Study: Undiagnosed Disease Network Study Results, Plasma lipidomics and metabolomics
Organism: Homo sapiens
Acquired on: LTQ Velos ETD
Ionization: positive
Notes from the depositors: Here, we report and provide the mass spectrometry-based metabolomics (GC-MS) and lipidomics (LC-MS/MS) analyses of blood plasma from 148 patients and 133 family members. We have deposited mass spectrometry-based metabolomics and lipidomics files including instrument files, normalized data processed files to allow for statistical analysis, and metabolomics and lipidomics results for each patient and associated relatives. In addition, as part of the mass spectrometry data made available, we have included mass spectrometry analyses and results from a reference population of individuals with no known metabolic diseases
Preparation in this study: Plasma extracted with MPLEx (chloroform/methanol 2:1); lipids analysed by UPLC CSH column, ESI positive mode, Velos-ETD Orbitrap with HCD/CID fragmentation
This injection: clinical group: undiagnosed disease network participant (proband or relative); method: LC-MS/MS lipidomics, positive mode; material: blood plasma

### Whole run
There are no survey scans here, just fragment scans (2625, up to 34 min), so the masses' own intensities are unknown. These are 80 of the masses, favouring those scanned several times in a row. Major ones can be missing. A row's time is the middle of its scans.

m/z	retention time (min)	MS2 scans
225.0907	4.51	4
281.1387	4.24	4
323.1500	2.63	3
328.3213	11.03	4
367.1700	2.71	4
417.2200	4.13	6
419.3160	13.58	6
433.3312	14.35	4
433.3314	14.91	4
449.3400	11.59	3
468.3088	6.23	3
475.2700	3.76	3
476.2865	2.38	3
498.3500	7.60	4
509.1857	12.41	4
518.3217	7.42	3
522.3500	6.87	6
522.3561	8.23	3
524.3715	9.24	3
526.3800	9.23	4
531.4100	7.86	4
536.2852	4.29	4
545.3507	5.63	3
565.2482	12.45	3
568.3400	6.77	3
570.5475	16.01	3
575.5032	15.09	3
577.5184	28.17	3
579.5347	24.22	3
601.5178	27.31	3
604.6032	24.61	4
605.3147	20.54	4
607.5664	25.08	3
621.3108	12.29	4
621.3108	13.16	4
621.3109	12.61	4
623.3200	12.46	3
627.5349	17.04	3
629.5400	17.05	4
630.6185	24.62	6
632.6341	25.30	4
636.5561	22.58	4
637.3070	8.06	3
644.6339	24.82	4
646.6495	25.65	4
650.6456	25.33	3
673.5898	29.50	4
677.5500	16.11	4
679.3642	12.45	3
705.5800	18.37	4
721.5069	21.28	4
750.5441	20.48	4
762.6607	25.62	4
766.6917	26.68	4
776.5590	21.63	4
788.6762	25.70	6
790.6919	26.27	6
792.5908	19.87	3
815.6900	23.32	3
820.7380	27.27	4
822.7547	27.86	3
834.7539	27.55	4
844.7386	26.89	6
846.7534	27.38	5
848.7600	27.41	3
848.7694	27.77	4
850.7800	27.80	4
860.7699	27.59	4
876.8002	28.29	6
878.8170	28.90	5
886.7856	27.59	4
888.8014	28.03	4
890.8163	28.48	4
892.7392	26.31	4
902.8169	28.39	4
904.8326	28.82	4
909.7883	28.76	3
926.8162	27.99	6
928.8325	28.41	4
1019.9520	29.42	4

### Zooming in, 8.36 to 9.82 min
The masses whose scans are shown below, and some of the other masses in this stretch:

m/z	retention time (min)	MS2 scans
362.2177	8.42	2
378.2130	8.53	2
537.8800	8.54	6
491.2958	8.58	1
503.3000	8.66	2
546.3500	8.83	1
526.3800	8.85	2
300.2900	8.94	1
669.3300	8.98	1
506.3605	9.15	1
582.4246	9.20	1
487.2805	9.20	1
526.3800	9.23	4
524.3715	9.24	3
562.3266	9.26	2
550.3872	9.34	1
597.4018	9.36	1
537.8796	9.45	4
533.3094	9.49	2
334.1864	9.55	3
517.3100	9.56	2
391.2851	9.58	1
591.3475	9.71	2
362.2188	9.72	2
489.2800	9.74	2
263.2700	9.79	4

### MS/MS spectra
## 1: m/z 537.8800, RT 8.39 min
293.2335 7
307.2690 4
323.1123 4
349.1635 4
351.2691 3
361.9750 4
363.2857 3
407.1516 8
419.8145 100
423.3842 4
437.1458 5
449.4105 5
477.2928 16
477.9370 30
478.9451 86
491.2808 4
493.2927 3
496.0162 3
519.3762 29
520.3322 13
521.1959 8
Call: Reads as inorganic or metal-containing ion. A better scan would help confirm this. Confidence 0.78.

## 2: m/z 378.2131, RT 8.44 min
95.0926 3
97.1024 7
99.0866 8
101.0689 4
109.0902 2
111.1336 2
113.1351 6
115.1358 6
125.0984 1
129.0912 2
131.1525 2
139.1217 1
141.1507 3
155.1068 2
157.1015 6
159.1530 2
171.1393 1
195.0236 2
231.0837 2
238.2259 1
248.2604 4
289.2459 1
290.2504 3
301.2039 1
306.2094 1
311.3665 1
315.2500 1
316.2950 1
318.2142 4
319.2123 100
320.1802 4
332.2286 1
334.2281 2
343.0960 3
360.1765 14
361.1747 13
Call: Tentative formulas, best first: C17H32NO8+, score 0.09. By mass alone: 157.1015 C12H13+.

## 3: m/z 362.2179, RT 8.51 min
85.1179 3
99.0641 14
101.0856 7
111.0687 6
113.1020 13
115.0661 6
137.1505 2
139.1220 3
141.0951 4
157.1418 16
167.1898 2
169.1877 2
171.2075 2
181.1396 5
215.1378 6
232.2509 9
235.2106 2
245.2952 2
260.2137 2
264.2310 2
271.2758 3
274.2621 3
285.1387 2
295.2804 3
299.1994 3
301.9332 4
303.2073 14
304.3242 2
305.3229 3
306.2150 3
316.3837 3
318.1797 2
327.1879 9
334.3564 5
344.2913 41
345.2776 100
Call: Tentative composition C17H32NO7+. A better scan would help confirm this.

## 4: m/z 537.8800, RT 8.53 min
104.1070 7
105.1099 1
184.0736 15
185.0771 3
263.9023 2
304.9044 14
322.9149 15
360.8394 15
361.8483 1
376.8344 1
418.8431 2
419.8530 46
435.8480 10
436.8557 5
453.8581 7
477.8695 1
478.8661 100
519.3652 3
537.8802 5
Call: Reads as inorganic or metal-containing ion. Confidence 0.80.

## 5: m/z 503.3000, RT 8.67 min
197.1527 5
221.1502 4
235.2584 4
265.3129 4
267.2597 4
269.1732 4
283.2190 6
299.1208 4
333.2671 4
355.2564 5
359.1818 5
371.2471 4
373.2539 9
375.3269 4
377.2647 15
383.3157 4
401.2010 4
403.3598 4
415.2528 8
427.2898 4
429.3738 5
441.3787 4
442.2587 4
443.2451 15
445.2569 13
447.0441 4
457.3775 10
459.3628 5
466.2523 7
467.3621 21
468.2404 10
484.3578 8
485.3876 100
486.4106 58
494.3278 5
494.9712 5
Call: Tentative composition C29H43O7+.

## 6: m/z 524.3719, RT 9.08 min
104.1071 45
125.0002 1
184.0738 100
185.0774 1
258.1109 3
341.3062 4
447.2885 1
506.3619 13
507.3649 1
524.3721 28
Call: lysophosphatidylcholine; LPC 18:0; C26H54NO7P; [M+H]+.
Fragment ions:
104.1071 C5H14NO+
184.0738 C5H15NO4P+
506.3619 C26H53NO6P+ (H2O lost)
524.3721 C26H55NO7P+ precursor

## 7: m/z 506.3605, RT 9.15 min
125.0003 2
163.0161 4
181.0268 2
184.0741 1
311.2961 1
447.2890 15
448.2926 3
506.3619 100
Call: LPC O-18:2, C26H52NO6P, [M+H]+ (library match). Class: ether lysophosphatidylcholine.
Fragment ions:
125.0003 C2H6O4P+
163.0161 C5H8O4P+
181.0268 C5H10O5P+
184.0741 C5H15NO4P+
447.2890 C23H44O6P+ (C3H9N lost)
506.3619 C26H53NO6P+ precursor

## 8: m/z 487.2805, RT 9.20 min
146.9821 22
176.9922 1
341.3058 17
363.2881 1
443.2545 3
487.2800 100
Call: Likely formula C23H45O7P ([M+Na]+, ion C23H45NaO7P+). Confidence 0.90.
Structure candidates for C23H45O7P [M+Na]+, most likely first:
CCCCCCCCCCCCCCCCCC(=O)OCC(O)COP1(=O)OCCO1 (in silico) (19%)
other (81%)
Fragment ions:
146.9821 C2H5NaO4P+
341.3058 C21H41O3+
487.2800 C23H45NaO7P+ precursor

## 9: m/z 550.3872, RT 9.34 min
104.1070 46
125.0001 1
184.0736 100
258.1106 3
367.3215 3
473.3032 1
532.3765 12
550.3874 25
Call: lysophosphatidylcholine; LPC 20:1; C28H56NO7P; [M+H]+. Double-bond position and branching are not determined.
Fragment ions:
104.1070 C5H14NO+
184.0736 C5H15NO4P+
532.3765 C28H55NO6P+ (H2O lost)
550.3874 C28H57NO7P+ precursor

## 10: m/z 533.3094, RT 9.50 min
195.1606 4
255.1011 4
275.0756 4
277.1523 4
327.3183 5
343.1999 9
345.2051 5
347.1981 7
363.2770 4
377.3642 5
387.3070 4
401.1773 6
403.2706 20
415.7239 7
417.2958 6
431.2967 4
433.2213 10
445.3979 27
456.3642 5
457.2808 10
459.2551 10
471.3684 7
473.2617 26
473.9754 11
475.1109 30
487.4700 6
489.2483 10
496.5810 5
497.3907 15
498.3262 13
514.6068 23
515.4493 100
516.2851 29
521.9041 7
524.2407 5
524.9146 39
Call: Tentative composition C30H45O8+. A better scan would help confirm this.

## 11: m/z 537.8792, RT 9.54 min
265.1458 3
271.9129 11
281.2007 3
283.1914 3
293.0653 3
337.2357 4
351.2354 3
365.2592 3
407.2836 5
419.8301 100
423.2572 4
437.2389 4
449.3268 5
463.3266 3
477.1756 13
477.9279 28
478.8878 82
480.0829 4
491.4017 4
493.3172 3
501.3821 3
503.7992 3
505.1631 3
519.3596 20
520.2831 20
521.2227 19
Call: Reads as inorganic or metal-containing ion. A better scan would help confirm this. Confidence 0.78.

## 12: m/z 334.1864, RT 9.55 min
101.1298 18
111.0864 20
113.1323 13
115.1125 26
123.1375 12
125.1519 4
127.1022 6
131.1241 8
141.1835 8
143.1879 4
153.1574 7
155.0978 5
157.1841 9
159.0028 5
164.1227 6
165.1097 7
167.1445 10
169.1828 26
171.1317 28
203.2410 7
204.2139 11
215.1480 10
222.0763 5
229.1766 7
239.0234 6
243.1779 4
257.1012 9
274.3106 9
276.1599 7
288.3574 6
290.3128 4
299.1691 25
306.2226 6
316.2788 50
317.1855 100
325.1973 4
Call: By mass alone: 115.1125 C7H15O+, 113.1323 C8H17+.

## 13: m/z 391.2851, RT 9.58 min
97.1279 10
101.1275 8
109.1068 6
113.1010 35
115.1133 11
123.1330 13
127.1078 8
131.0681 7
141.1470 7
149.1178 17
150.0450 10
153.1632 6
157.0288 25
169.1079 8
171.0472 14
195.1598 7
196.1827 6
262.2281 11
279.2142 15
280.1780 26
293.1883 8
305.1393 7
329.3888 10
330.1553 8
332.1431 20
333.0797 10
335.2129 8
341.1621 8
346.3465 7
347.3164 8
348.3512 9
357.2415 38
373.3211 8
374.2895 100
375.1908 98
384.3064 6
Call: Tentative composition C24H39O4+.

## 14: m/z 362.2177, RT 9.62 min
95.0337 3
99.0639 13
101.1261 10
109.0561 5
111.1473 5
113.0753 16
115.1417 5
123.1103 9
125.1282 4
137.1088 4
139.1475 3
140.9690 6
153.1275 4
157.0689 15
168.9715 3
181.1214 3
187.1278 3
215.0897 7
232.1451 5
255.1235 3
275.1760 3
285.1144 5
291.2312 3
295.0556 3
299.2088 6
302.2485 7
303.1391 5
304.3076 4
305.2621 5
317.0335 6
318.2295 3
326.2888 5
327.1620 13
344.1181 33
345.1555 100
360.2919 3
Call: Composition C17H32NO7+; not identified further. A better scan would help confirm this.

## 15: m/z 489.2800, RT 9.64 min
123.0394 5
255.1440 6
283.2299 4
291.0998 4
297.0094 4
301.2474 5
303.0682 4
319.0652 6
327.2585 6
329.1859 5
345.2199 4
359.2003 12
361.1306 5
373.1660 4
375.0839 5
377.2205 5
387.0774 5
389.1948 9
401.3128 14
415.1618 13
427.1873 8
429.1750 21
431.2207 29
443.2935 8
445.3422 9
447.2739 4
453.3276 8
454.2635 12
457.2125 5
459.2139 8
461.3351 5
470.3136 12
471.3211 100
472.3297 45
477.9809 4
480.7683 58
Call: Tentative composition C26H42NaO7+. A better scan would help confirm this.

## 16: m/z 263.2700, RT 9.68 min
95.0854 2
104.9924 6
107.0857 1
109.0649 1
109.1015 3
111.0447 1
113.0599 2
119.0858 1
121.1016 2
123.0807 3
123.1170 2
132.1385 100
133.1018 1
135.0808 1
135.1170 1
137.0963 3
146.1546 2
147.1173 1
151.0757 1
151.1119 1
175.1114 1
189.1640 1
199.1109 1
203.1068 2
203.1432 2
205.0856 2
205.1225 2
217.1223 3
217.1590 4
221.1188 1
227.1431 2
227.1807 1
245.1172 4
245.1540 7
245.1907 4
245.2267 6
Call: Tentative composition C14H35N2O2+. Confidence 0.74.
Fragment ions:
132.1385 C7H18NO+

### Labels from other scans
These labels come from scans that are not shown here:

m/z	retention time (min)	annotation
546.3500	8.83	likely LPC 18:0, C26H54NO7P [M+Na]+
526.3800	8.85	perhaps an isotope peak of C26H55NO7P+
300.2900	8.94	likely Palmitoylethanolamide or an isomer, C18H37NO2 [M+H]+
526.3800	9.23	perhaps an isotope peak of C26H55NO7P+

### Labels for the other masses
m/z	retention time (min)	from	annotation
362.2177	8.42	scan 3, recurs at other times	tentatively C17H32NO7+ (perhaps background, or a peak's tail)
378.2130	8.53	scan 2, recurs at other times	unknown (perhaps background, or a peak's tail)
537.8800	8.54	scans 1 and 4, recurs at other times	probably an inorganic or metal-containing ion (perhaps background, or a peak's tail)
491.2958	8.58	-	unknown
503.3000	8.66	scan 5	tentatively C29H43O7+
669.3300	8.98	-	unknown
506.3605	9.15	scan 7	putatively LPC O-18:2, C26H52NO6P [M+H]+
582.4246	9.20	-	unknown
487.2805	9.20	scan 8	probably C23H45O7P [M+Na]+
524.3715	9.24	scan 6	LPC 18:0, C26H54NO7P [M+H]+
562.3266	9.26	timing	probably [M+K]+ of the molecule that gives 524.3715 (LPC 18:0)
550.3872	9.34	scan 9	LPC 20:1, C28H56NO7P [M+H]+
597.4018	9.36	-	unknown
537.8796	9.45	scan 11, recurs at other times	probably an inorganic or metal-containing ion (perhaps background, or a peak's tail)
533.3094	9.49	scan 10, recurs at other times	tentatively C30H45O8+ (perhaps background, or a peak's tail)
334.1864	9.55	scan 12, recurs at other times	unknown (perhaps background, or a peak's tail)
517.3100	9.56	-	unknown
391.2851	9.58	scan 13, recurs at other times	tentatively C24H39O4+ (perhaps background, or a peak's tail)
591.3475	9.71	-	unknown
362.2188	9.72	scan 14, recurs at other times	probably C17H32NO7+ (perhaps background, or a peak's tail)
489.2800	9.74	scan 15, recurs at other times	tentatively C26H42NaO7+ (perhaps background, or a peak's tail)
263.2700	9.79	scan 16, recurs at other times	tentatively C14H35N2O2+ (perhaps background, or a peak's tail)

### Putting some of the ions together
- At 9.24 min, 2 masses probably come from one molecule, LPC 18:0 (C26H54NO7P): 524.3715 [M+H]+ and 562.3266 [M+K]+.